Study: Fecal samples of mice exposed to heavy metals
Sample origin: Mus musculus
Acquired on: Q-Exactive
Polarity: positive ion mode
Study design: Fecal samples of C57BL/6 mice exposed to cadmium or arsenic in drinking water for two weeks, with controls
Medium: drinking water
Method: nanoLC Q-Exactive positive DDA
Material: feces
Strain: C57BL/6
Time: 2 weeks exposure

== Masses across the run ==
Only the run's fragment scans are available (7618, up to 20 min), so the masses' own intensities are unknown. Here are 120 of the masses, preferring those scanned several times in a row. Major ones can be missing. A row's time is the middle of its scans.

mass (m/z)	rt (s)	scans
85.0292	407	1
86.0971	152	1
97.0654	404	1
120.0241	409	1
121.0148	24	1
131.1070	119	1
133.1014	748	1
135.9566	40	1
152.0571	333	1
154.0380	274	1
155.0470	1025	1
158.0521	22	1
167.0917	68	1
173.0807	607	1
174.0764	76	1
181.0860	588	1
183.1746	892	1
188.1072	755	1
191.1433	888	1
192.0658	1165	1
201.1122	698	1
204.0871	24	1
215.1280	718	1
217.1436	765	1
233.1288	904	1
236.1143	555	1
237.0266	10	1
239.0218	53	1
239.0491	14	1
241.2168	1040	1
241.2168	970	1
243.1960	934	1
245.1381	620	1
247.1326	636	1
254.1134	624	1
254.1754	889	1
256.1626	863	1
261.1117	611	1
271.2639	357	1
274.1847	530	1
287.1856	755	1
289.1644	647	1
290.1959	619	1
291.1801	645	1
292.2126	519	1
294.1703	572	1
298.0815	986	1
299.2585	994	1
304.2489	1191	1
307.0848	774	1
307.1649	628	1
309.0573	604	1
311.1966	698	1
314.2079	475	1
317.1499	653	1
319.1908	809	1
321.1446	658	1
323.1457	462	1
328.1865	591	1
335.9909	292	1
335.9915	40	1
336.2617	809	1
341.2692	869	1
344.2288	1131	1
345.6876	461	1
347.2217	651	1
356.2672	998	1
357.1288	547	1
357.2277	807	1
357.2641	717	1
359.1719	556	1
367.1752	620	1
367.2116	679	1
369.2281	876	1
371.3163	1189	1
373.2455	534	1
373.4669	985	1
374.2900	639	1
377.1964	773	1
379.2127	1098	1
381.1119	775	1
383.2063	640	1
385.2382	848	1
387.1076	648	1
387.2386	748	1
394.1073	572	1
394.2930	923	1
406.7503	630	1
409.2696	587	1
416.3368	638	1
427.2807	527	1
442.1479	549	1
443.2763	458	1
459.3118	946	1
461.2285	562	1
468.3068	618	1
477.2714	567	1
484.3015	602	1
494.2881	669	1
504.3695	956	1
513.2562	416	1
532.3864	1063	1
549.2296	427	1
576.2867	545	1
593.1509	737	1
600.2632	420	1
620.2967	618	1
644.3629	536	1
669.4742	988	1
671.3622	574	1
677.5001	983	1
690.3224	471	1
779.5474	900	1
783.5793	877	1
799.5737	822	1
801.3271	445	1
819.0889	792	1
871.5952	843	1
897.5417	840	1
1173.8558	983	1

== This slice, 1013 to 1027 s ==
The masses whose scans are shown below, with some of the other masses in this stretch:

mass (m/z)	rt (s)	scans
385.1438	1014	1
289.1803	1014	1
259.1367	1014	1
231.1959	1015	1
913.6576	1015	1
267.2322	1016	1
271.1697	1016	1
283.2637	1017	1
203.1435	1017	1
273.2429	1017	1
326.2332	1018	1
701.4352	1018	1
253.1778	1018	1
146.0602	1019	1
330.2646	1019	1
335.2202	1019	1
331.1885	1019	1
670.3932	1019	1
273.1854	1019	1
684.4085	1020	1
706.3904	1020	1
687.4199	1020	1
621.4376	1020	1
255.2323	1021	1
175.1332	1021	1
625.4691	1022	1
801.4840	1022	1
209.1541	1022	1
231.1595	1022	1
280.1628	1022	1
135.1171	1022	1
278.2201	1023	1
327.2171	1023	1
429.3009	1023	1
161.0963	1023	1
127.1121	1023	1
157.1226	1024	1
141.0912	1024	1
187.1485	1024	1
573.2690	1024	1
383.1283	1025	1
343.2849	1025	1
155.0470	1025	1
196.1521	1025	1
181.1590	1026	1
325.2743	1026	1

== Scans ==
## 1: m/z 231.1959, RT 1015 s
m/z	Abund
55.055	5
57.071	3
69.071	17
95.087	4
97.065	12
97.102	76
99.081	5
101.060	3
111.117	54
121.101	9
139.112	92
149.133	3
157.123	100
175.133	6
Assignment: C13H27O3+; most likely C13H26O3 as [M+H]+. No structure assigned. Confidence 0.99.
Annotated peaks:
- 175.133 C9H19O3+ loss of C4H8
- 157.123 C9H17O2+ loss of C4H10O
- 121.101 C9H13+
- 111.117 C8H15+ loss of C5H12O3
- 99.081 C6H11O+ loss of C7H16O2
- 97.102 C7H13+ loss of C6H14O3
- 97.065 C6H9O+
- 69.071 C5H9+ loss of C8H18O3
- 55.055 C4H7+ loss of C9H20O3

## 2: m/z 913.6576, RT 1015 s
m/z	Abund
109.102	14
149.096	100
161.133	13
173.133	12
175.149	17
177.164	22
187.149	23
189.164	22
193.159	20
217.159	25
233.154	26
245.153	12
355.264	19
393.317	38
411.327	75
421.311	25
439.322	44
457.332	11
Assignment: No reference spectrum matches. No confident formula. Low-mass fragments fit 173.133 C13H17+, 161.133 C12H17+, 109.102 C8H13+.

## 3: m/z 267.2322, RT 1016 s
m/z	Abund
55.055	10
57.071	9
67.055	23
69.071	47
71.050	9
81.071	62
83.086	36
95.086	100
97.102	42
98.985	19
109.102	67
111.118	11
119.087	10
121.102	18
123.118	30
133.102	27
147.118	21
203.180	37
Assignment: The ion is C17H31O2+. Confidence 0.98.
Annotated peaks:
- 203.180 C15H23+
- 133.102 C10H13+
- 123.118 C9H15+ loss of C8H16O2
- 121.102 C9H13+ loss of C8H18O2
- 119.087 C9H11+
- 111.118 C8H15+ loss of C9H16O2
- 109.102 C8H13+ loss of C9H18O2
- 97.102 C7H13+ loss of C10H18O2
- 95.086 C7H11+ loss of C10H20O2
- 83.086 C6H11+ loss of C11H20O2
- 81.071 C6H9+ loss of C11H22O2
- 71.050 C4H7O+ loss of C13H24O
- 69.071 C5H9+ loss of C12H22O2
- 67.055 C5H7+
- 57.071 C4H9+
- 55.055 C4H7+

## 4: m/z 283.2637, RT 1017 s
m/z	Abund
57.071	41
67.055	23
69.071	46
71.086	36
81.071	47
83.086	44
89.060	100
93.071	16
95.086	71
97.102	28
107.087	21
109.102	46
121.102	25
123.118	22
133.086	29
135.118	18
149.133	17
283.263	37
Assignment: C18H35O2+; most likely C18H34O2 as [M+H]+. No structure assigned. Confidence 0.81.
Annotated peaks:
- 283.263 precursor
- 149.133 C11H17+
- 135.118 C10H15+
- 123.118 C9H15+ loss of C9H20O2
- 121.102 C9H13+
- 109.102 C8H13+ loss of C10H22O2
- 107.087 C8H11+
- 97.102 C7H13+ loss of C11H22O2
- 95.086 C7H11+ loss of C11H24O2
- 93.071 C7H9+
- 83.086 C6H11+
- 81.071 C6H9+
- 71.086 C5H11+
- 69.071 C5H9+
- 67.055 C5H7+
- 57.071 C4H9+

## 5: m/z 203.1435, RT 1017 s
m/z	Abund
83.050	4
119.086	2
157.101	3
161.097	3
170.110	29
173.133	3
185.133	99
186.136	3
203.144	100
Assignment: The ion is C14H19O+. Confidence 1.00.
Annotated peaks:
- 203.144 precursor
- 185.133 C14H17+ loss of H2O
- 170.110 C13H14+•

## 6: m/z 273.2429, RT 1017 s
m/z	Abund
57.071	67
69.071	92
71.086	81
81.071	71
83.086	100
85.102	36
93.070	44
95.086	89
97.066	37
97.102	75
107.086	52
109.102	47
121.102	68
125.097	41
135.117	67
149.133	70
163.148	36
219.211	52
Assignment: C16H33O3+; most likely C16H32O3 as [M+H]+. No structure assigned. Confidence 0.99.
Annotated peaks:
- 149.133 C11H17+
- 135.117 C10H15+
- 125.097 C8H13O+
- 121.102 C9H13+
- 109.102 C8H13+
- 107.086 C8H11+
- 97.102 C7H13+ loss of C9H20O3
- 97.066 C6H9O+
- 95.086 C7H11+
- 93.070 C7H9+
- 85.102 C6H13+ loss of C10H20O3
- 83.086 C6H11+ loss of C10H22O3
- 81.071 C6H9+
- 71.086 C5H11+
- 69.071 C5H9+
- 57.071 C4H9+

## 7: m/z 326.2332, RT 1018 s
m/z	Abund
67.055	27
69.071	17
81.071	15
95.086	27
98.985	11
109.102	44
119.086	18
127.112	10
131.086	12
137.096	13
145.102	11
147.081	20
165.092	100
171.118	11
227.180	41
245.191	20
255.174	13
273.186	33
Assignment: C18H32NO4+; most likely C18H28O4 as [M+NH4]+. No structure assigned. Confidence 0.94.
Annotated peaks:
- 273.186 C18H25O2+ loss of 2 H2O + NH3
- 245.191 C17H25O+
- 227.180 C17H23+
- 171.118 C13H15+
- 165.092 C10H13O2+ loss of C8H19NO2
- 147.081 C10H11O+
- 145.102 C11H13+
- 137.096 C9H13O+ loss of C9H19NO3
- 131.086 C10H11+
- 127.112 C8H15O+ loss of C10H17NO3
- 119.086 C9H11+
- 109.102 C8H13+
- 95.086 C7H11+
- 81.071 C6H9+
- 69.071 C5H9+
- 67.055 C5H7+

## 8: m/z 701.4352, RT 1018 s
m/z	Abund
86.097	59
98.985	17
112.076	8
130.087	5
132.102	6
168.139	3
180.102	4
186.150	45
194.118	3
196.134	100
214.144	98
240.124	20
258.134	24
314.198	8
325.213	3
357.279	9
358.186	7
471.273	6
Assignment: C34H61N4O11+; most likely C34H57N3O11 as [M+NH4]+. No structure assigned. Confidence 0.94. Likely class: Peptidomimetics.
Annotated peaks:
- 471.273 C23H39N2O8+
- 314.198 C16H28NO5+
- 258.134 C12H20NO5+
- 240.124 C12H18NO4+
- 214.144 C11H20NO3+
- 196.134 C11H18NO2+
- 186.150 C10H20NO2+
- 132.102 C6H14NO2+
- 130.087 C6H12NO2+
- 112.076 C6H10NO+
- 86.097 C5H12N+
Chance of each structure for C34H57N3O11 [M+NH4]+:
- CCC(C(=O)O)C1C(=O)OC(C(C)C)C(=O)N(C)C(C(C)C)C(=O)OC(C(C)C)C(=O)N(C)C(C(C)C)C(=O)OC(C(C)C)C(=O)N1C (in silico) (6%)
- CC(C)C1OC(=O)C(C(C)C)N(C)C(=O)C(C(C)C)OC(=O)C(C(C)CC(=O)O)N(C)C(=O)C(C(C)C)OC(=O)C(C(C)C)N(C)C1=O (in silico) (4%)
- CCC(C(=O)O)C1OC(=O)C(C(C)C)N(C)C(=O)C(C(C)C)OC(=O)C(C(C)C)N(C)C(=O)C(C(C)C)OC(=O)C(C(C)C)N(C)C1=O (in silico) (3%)
- other (87%)

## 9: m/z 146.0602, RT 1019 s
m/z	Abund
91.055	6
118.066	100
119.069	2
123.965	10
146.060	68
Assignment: The ion is C9H8NO+. Confidence 1.00.
Annotated peaks:
- 146.060 precursor
- 118.066 C8H8N+ loss of CO
- 91.055 C7H7+ loss of C2HNO

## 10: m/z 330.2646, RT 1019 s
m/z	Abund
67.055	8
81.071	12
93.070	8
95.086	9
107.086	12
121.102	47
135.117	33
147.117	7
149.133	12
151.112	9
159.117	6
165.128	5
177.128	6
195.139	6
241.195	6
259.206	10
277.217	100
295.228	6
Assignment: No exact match. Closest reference: a known compound, CC(CCC1(C)C(C)CCC2(CO)C(CO)=CCCC21)CC(=O)O ([M+NH4]+ 356.2795), shifted by -26.0157 (-C2H2). (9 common, 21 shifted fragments) Likely C18H32O4, observed as [M+NH4]+. The link is tentative.
Annotated peaks:
- 295.228 C18H31O3+ loss of H2O + NH3
- 277.217 C18H29O2+ loss of 2 H2O + NH3
- 259.206 C18H27O+
- 241.195 C18H25+
- 165.128 C11H17O+
- 159.117 C12H15+
- 151.112 C10H15O+
- 149.133 C11H17+
- 147.117 C11H15+
- 135.117 C10H15+
- 121.102 C9H13+
- 107.086 C8H11+
- 95.086 C7H11+
- 93.070 C7H9+
- 81.071 C6H9+

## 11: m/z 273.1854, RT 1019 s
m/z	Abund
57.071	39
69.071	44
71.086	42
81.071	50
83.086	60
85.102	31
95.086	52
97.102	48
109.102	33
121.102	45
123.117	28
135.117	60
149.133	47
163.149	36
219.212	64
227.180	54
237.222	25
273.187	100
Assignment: Elutes with scan 7, and together they fit one molecule, C18H28O4, as [M+NH4]+ there and [M+H-2H2O]+ here. The ion is then C18H25O2+.
Annotated peaks:
- 273.187 precursor
- 227.180 C17H23+ loss of CH2O2
- 163.149 C12H19+ loss of C6H6O2
- 149.133 C11H17+ loss of C7H8O2
- 135.117 C10H15+ loss of C8H10O2
- 123.117 C9H15+ loss of C9H10O2
- 121.102 C9H13+ loss of C9H12O2
- 109.102 C8H13+ loss of C10H12O2
- 97.102 C7H13+ loss of C11H12O2
- 95.086 C7H11+ loss of C11H14O2
- 85.102 C6H13+ loss of C12H12O2
- 83.086 C6H11+ loss of C12H14O2
- 81.071 C6H9+ loss of C12H16O2
- 71.086 C5H11+
- 69.071 C5H9+
- 57.071 C4H9+

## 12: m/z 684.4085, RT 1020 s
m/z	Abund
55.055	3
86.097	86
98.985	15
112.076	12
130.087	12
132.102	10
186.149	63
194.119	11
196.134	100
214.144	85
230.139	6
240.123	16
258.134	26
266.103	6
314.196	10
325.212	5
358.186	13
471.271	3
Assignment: Comes out with scan 8, and the two masses fit one molecule, C34H57N3O11, as [M+NH4]+ there and [M+H]+ here. So this ion is probably C34H58N3O11+.
Annotated peaks:
- 358.186 C17H28NO7+
- 325.212 C17H29N2O4+
- 314.196 C16H28NO5+
- 266.103 C13H16NO5+
- 258.134 C12H20NO5+
- 240.123 C12H18NO4+
- 230.139 C11H20NO4+
- 214.144 C11H20NO3+
- 196.134 C11H18NO2+
- 194.119 C11H16NO2+
- 186.149 C10H20NO2+
- 132.102 C6H14NO2+
- 130.087 C6H12NO2+
- 112.076 C6H10NO+
- 86.097 C5H12N+

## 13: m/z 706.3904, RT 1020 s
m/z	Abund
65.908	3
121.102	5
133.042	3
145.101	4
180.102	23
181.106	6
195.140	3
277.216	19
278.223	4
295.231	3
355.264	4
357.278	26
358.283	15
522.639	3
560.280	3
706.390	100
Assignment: Elutes with scan 8, and together they fit one molecule, C34H57N3O11, as [M+NH4]+ there and [M+Na]+ here. That would make the ion C34H57N3NaO11+.
Annotated peaks:
- 706.390 precursor
- 560.280 C23H43N3NaO11+ loss of C11H14
- 358.283 C20H37N3NaO+
- 357.278 C22H38NaO2+
- 295.231 C21H29N+•
- 180.102 C10H14NO2+
- 121.102 C9H13+

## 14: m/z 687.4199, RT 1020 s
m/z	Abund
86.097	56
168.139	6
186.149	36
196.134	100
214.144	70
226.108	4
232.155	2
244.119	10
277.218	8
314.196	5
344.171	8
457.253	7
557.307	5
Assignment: C33H59N4O11+; most likely C33H55N3O11 as [M+NH4]+. No structure assigned. Confidence 0.93.
Annotated peaks:
- 557.307 C27H45N2O10+ loss of C6H14N2O
- 457.253 C17H37N4O10+
- 344.171 C16H26NO7+
- 277.218 C18H29O2+
- 244.119 C11H18NO5+
- 214.144 C11H20NO3+
- 196.134 C11H18NO2+
- 186.149 C10H20NO2+
- 168.139 C10H18NO+
- 86.097 C5H12N+
Chance of each structure for C33H55N3O11 [M+NH4]+:
- CC(C)C1OC(=O)C(C(C)C)N(C)C(=O)C(C(C)C)OC(=O)C(C(C)C(=O)O)N(C)C(=O)C(C(C)C)OC(=O)C(C(C)C)N(C)C1=O (in silico) (20%)
- CC(C)C1OC(=O)C(C(C)C)N(C)C(=O)C(C(C)C)OC(=O)C(C(C)C)N(C)C(=O)C(C(C)C(=O)O)OC(=O)C(C(C)C)N(C)C1=O (in silico) (3%)
- other (77%)

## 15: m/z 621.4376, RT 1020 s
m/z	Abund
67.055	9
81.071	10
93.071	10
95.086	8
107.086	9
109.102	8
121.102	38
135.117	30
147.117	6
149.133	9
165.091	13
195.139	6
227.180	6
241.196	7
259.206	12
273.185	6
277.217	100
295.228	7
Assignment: The ion is C36H61O8+. Confidence 0.96.
Annotated peaks:
- 295.228 C18H31O3+
- 277.217 C18H29O2+
- 273.185 C18H25O2+
- 259.206 C18H27O+
- 241.196 C18H25+
- 227.180 C17H23+
- 195.139 C12H19O2+
- 165.091 C10H13O2+
- 149.133 C11H17+
- 147.117 C11H15+
- 135.117 C10H15+
- 121.102 C9H13+
- 109.102 C8H13+
- 107.086 C8H11+
- 95.086 C7H11+
- 93.071 C7H9+
- 81.071 C6H9+
- 67.055 C5H7+

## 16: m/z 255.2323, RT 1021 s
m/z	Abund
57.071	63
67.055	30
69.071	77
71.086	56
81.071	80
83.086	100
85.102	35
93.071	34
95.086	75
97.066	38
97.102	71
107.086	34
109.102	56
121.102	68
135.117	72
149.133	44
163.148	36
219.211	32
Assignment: The ion is C16H31O2+. Confidence 1.00. Likely class: Fatty Acyls.
Annotated peaks:
- 219.211 C16H27+ loss of 2 H2O
- 135.117 C10H15+
- 121.102 C9H13+
- 109.102 C8H13+ loss of C8H18O2
- 107.086 C8H11+
- 97.102 C7H13+ loss of C9H18O2
- 97.066 C6H9O+ loss of C10H22O
- 95.086 C7H11+ loss of C9H20O2
- 93.071 C7H9+
- 85.102 C6H13+ loss of C10H18O2
- 83.086 C6H11+ loss of C10H20O2
- 81.071 C6H9+ loss of C10H22O2
- 71.086 C5H11+ loss of C11H20O2
- 69.071 C5H9+ loss of C11H22O2
- 67.055 C5H7+ loss of C11H24O2
- 57.071 C4H9+ loss of C12H22O2

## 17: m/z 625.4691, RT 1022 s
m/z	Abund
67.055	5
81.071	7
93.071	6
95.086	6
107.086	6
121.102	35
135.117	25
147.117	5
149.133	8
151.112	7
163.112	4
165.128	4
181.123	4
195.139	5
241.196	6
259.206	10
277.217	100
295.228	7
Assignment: Comes out with scan 10, and together they fit one molecule, C18H32O4, as [M+NH4]+ there and [2M+H]+ here. That would make the ion C36H65O8+.
Annotated peaks:
- 295.228 C18H31O3+
- 277.217 C18H29O2+
- 259.206 C18H27O+
- 241.196 C18H25+
- 195.139 C12H19O2+
- 181.123 C11H17O2+
- 163.112 C11H15O+
- 151.112 C10H15O+
- 149.133 C11H17+
- 147.117 C11H15+
- 135.117 C10H15+
- 121.102 C9H13+
- 107.086 C8H11+
- 95.086 C7H11+
- 93.071 C7H9+
- 81.071 C6H9+
- 67.055 C5H7+

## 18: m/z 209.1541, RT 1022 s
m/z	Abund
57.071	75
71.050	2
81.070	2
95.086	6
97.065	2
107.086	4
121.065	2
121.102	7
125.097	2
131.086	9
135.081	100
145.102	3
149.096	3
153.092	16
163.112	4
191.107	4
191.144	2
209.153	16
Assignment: The ion is C13H21O2+. Confidence 1.00.
Annotated peaks:
- 209.153 precursor
- 153.092 C9H13O2+ loss of C4H8
- 135.081 C9H11O+ loss of C4H10O
- 131.086 C10H11+
- 121.102 C9H13+ loss of C4H8O2
- 95.086 C7H11+ loss of C6H10O2
- 57.071 C4H9+ loss of C9H12O2

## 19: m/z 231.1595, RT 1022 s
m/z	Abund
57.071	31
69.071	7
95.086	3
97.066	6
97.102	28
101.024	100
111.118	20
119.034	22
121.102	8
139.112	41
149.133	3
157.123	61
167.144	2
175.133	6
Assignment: C12H23O4+; most likely C12H22O4 as [M+H]+. No structure assigned. Confidence 1.00. Likely class: Fatty Acyls.
Annotated peaks:
- 175.133 C9H19O3+ loss of C3H4O
- 157.123 C9H17O2+ loss of C3H6O2
- 139.112 C9H15O+ loss of C3H8O3
- 121.102 C9H13+
- 119.034 C4H7O4+ loss of C8H16
- 111.118 C8H15+ loss of C4H8O4
- 101.024 C4H5O3+ loss of C8H18O
- 97.102 C7H13+ loss of C5H10O4
- 97.066 C6H9O+ loss of C6H14O3
- 69.071 C5H9+ loss of C7H14O4
- 57.071 C4H9+ loss of C8H14O4
Chance of each structure for C12H22O4 [M+H]+:
- Dibutyl succinate, CCCCOC(=O)CCC(=O)OCCCC (34%)
- Diisobutyl succinate, CC(C)COC(=O)CCC(=O)OCC(C)C (9%)
- bis(2-methylpropyl) 2-methylpropanedioate, CC(C)COC(=O)C(C)C(=O)OCC(C)C (3%)
- other (54%)

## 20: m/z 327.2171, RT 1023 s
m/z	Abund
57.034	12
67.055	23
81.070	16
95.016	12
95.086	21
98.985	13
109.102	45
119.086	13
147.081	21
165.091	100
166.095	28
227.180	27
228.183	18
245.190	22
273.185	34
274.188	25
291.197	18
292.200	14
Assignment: C18H31O5+; most likely C18H30O5 as [M+H]+. No structure assigned. Confidence 0.96.
Annotated peaks:
- 291.197 C18H27O3+ loss of 2 H2O
- 273.185 C18H25O2+ loss of 3 H2O
- 245.190 C17H25O+
- 227.180 C17H23+
- 165.091 C10H13O2+ loss of C8H18O3
- 147.081 C10H11O+
- 119.086 C9H11+
- 109.102 C8H13+
- 95.086 C7H11+
- 81.070 C6H9+
- 67.055 C5H7+
- 57.034 C3H5O+

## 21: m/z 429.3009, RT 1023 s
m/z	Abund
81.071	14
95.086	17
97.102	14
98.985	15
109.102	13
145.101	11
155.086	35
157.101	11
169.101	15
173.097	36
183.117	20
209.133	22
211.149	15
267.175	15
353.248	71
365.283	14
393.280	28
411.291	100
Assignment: The ion is C27H41O4+. Confidence 1.00. Likely class: Steroids and steroid derivatives.
Annotated peaks:
- 411.291 C27H39O3+ loss of H2O
- 393.280 C27H37O2+ loss of 2 H2O
- 353.248 C24H33O2+ loss of C3H8O2
- 267.175 C19H23O+ loss of C8H18O3
- 211.149 C16H19+
- 209.133 C16H17+
- 183.117 C14H15+
- 173.097 C12H13O+
- 169.101 C13H13+
- 157.101 C12H13+
- 155.086 C12H11+
- 145.101 C11H13+
- 109.102 C8H13+
- 97.102 C7H13+
- 95.086 C7H11+
- 81.071 C6H9+

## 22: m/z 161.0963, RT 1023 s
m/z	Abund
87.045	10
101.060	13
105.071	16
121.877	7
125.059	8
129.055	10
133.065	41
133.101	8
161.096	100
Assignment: The ion is C11H13O+. Confidence 0.99.
Annotated peaks:
- 161.096 precursor
- 133.101 C10H13+ loss of CO
- 133.065 C9H9O+ loss of C2H4
- 105.071 C8H9+ loss of C3H4O
Chance of each structure for C11H14O2 [M+H-H2O]+:
- 3-(4-ethylphenyl)propanoic Acid, CCc1ccc(CCC(=O)O)cc1 (11%)
- Ethyl 3-phenylpropionate, CCOC(=O)CCc1ccccc1 (4%)
- other (85%)

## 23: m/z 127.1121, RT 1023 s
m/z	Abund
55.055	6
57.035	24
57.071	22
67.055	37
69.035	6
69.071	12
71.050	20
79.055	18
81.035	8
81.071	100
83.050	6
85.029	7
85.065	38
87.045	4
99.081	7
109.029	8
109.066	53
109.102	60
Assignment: C8H15O+; most likely C8H14O as [M+H]+. No structure assigned. Confidence 0.95.
Annotated peaks:
- 109.102 C8H13+ loss of H2O
- 99.081 C6H11O+ loss of C2H4
- 85.065 C5H9O+ loss of C3H6
- 83.050 C5H7O+ loss of C3H8
- 81.071 C6H9+ loss of C2H6O
- 79.055 C6H7+
- 71.050 C4H7O+ loss of C4H8
- 69.071 C5H9+ loss of C3H6O
- 69.035 C4H5O+ loss of C4H10
- 67.055 C5H7+ loss of C3H8O
- 57.071 C4H9+ loss of C4H6O
- 57.035 C3H5O+ loss of C5H10
- 55.055 C4H7+ loss of C4H8O

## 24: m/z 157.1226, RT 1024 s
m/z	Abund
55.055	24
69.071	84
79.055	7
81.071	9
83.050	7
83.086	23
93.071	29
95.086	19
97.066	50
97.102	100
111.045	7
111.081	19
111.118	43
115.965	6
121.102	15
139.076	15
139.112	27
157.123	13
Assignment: The ion is C9H17O2+. Confidence 1.00.
Annotated peaks:
- 157.123 precursor
- 139.112 C9H15O+ loss of H2O
- 121.102 C9H13+ loss of 2 H2O
- 111.118 C8H15+ loss of CH2O2
- 111.081 C7H11O+ loss of C2H6O
- 97.102 C7H13+ loss of C2H4O2
- 97.066 C6H9O+ loss of C3H8O
- 95.086 C7H11+ loss of C2H6O2
- 93.071 C7H9+
- 83.086 C6H11+ loss of C3H6O2
- 83.050 C5H7O+ loss of C4H10O
- 81.071 C6H9+ loss of C3H8O2
- 79.055 C6H7+
- 69.071 C5H9+ loss of C4H8O2
- 55.055 C4H7+ loss of C5H10O2

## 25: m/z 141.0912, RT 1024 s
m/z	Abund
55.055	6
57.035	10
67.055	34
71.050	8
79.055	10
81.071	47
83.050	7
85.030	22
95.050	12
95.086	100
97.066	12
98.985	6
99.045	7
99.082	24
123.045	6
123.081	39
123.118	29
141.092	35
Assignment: C8H13O2+; most likely C8H12O2 as [M+H]+. No structure assigned. Confidence 0.80.
Annotated peaks:
- 141.092 precursor
- 123.081 C8H11O+ loss of H2O
- 99.082 C6H11O+ loss of C2H2O
- 99.045 C5H7O2+ loss of C3H6
- 97.066 C6H9O+ loss of C2H4O
- 95.086 C7H11+ loss of CH2O2
- 95.050 C6H7O+ loss of C2H6O
- 85.030 C4H5O2+ loss of C4H8
- 83.050 C5H7O+ loss of C3H6O
- 81.071 C6H9+ loss of C2H4O2
- 79.055 C6H7+ loss of C2H6O2
- 71.050 C4H7O+ loss of C4H6O
- 67.055 C5H7+ loss of C3H6O2
- 57.035 C3H5O+ loss of C5H8O
- 55.055 C4H7+ loss of C4H6O2

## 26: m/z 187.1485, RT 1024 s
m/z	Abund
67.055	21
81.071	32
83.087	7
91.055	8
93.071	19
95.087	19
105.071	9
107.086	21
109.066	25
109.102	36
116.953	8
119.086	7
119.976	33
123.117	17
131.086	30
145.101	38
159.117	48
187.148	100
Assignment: The ion is C14H19+. Confidence 0.98.
Annotated peaks:
- 187.148 precursor
- 159.117 C12H15+ loss of C2H4
- 145.101 C11H13+ loss of C3H6
- 131.086 C10H11+ loss of C4H8
- 123.117 C9H15+ loss of C5H4
- 119.086 C9H11+ loss of C5H8
- 109.102 C8H13+ loss of C6H6
- 107.086 C8H11+ loss of C6H8
- 105.071 C8H9+ loss of C6H10
- 95.087 C7H11+ loss of C7H8
- 93.071 C7H9+ loss of C7H10
- 91.055 C7H7+ loss of C7H12
- 83.087 C6H11+ loss of C8H8
- 81.071 C6H9+ loss of C8H10
- 67.055 C5H7+ loss of C9H12

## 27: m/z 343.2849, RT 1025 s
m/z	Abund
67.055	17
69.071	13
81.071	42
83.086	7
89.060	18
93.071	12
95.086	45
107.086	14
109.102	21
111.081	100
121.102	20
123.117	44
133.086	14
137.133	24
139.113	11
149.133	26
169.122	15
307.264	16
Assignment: C20H39O4+; most likely C20H38O4 as [M+H]+. No structure assigned. Confidence 0.97.
Annotated peaks:
- 307.264 C20H35O2+ loss of 2 H2O
- 169.122 C10H17O2+ loss of C10H22O2
- 149.133 C11H17+
- 139.113 C9H15O+
- 137.133 C10H17+
- 123.117 C9H15+
- 121.102 C9H13+
- 111.081 C7H11O+
- 109.102 C8H13+
- 107.086 C8H11+
- 95.086 C7H11+
- 93.071 C7H9+
- 83.086 C6H11+
- 81.071 C6H9+
- 69.071 C5H9+
- 67.055 C5H7+

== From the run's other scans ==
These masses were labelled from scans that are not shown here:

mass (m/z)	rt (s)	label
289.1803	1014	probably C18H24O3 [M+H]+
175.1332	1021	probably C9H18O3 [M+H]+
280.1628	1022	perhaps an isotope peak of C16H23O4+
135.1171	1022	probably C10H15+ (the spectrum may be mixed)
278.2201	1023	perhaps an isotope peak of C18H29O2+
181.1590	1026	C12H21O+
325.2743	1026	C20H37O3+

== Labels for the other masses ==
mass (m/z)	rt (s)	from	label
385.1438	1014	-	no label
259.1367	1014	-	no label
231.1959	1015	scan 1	probably C13H26O3 [M+H]+
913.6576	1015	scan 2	no label
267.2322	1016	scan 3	C17H31O2+
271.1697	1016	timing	probably [M+H-H2O]+ of the molecule that gives 289.1803 (C18H24O3)
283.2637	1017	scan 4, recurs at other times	probably C18H34O2 [M+H]+ (perhaps background, or a peak's tail)
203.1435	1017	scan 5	C14H19O+
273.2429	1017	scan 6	probably C16H32O3 [M+H]+
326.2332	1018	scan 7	probably C18H28O4 [M+NH4]+
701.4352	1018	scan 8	probably C34H57N3O11 [M+NH4]+
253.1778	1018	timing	probably [M+Na]+ of the molecule that gives 231.1959 (C13H26O3)
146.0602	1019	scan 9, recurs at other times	C9H8NO+ (perhaps background, or a peak's tail)
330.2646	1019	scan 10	probably C18H32O4 [M+NH4]+
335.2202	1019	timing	probably [M+Na]+ of the molecule that gives 330.2646 (C18H32O4)
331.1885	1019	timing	probably [M+Na]+ of the molecule that gives 326.2332 (C18H28O4)
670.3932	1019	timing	probably [M+H]+ of the molecule that gives 687.4199 (C33H55N3O11)
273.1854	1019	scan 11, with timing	probably [M+H-2H2O]+ of the molecule that gives 326.2332 (C18H28O4)
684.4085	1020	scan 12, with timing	probably [M+H]+ of the molecule that gives 701.4352 (C34H57N3O11)
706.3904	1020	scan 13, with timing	probably [M+Na]+ of the molecule that gives 701.4352 (C34H57N3O11)
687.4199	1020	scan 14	probably C33H55N3O11 [M+NH4]+
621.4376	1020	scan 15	C36H61O8+
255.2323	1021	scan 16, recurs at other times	C16H31O2+ (perhaps background, or a peak's tail)
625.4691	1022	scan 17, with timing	probably [2M+H]+ of the molecule that gives 330.2646 (C18H32O4)
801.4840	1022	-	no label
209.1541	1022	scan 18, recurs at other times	C13H21O2+ (perhaps background, or a peak's tail)
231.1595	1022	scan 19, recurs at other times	probably C12H22O4 [M+H]+ (perhaps background, or a peak's tail)
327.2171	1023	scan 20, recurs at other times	probably C18H30O5 [M+H]+ (perhaps background, or a peak's tail)
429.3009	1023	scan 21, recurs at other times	C27H41O4+ (perhaps background, or a peak's tail)
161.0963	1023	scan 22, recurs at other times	C11H13O+ (perhaps background, or a peak's tail)
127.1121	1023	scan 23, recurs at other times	probably C8H14O [M+H]+ (perhaps background, or a peak's tail)
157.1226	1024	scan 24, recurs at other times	C9H17O2+ (perhaps background, or a peak's tail)
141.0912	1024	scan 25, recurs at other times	probably C8H12O2 [M+H]+ (perhaps background, or a peak's tail)
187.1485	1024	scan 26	C14H19+
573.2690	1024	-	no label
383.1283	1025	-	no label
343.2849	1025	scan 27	probably C20H38O4 [M+H]+
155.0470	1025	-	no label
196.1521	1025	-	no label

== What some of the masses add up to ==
- At 1014 s, 2 masses probably come from one molecule, C18H24O3: 289.1803 [M+H]+ and 271.1697 [M+H-H2O]+.
- At 1015 s, 2 masses probably come from one molecule, C13H26O3: 231.1959 [M+H]+ and 253.1778 [M+Na]+.
- At 1018 s, 3 masses probably come from one molecule, C18H28O4: 326.2332 [M+NH4]+, 331.1885 [M+Na]+ and 273.1854 [M+H-2H2O]+.
- At 1018 s, 3 masses probably come from one molecule, C34H57N3O11: 701.4352 [M+NH4]+, 684.4085 [M+H]+ and 706.3904 [M+Na]+.
- At 1019 s, 3 masses probably come from one molecule, C18H32O4: 330.2646 [M+NH4]+, 335.2202 [M+Na]+ and 625.4691 [2M+H]+.
- At 1020 s, 2 masses probably come from one molecule, C33H55N3O11: 687.4199 [M+NH4]+ and 670.3932 [M+H]+.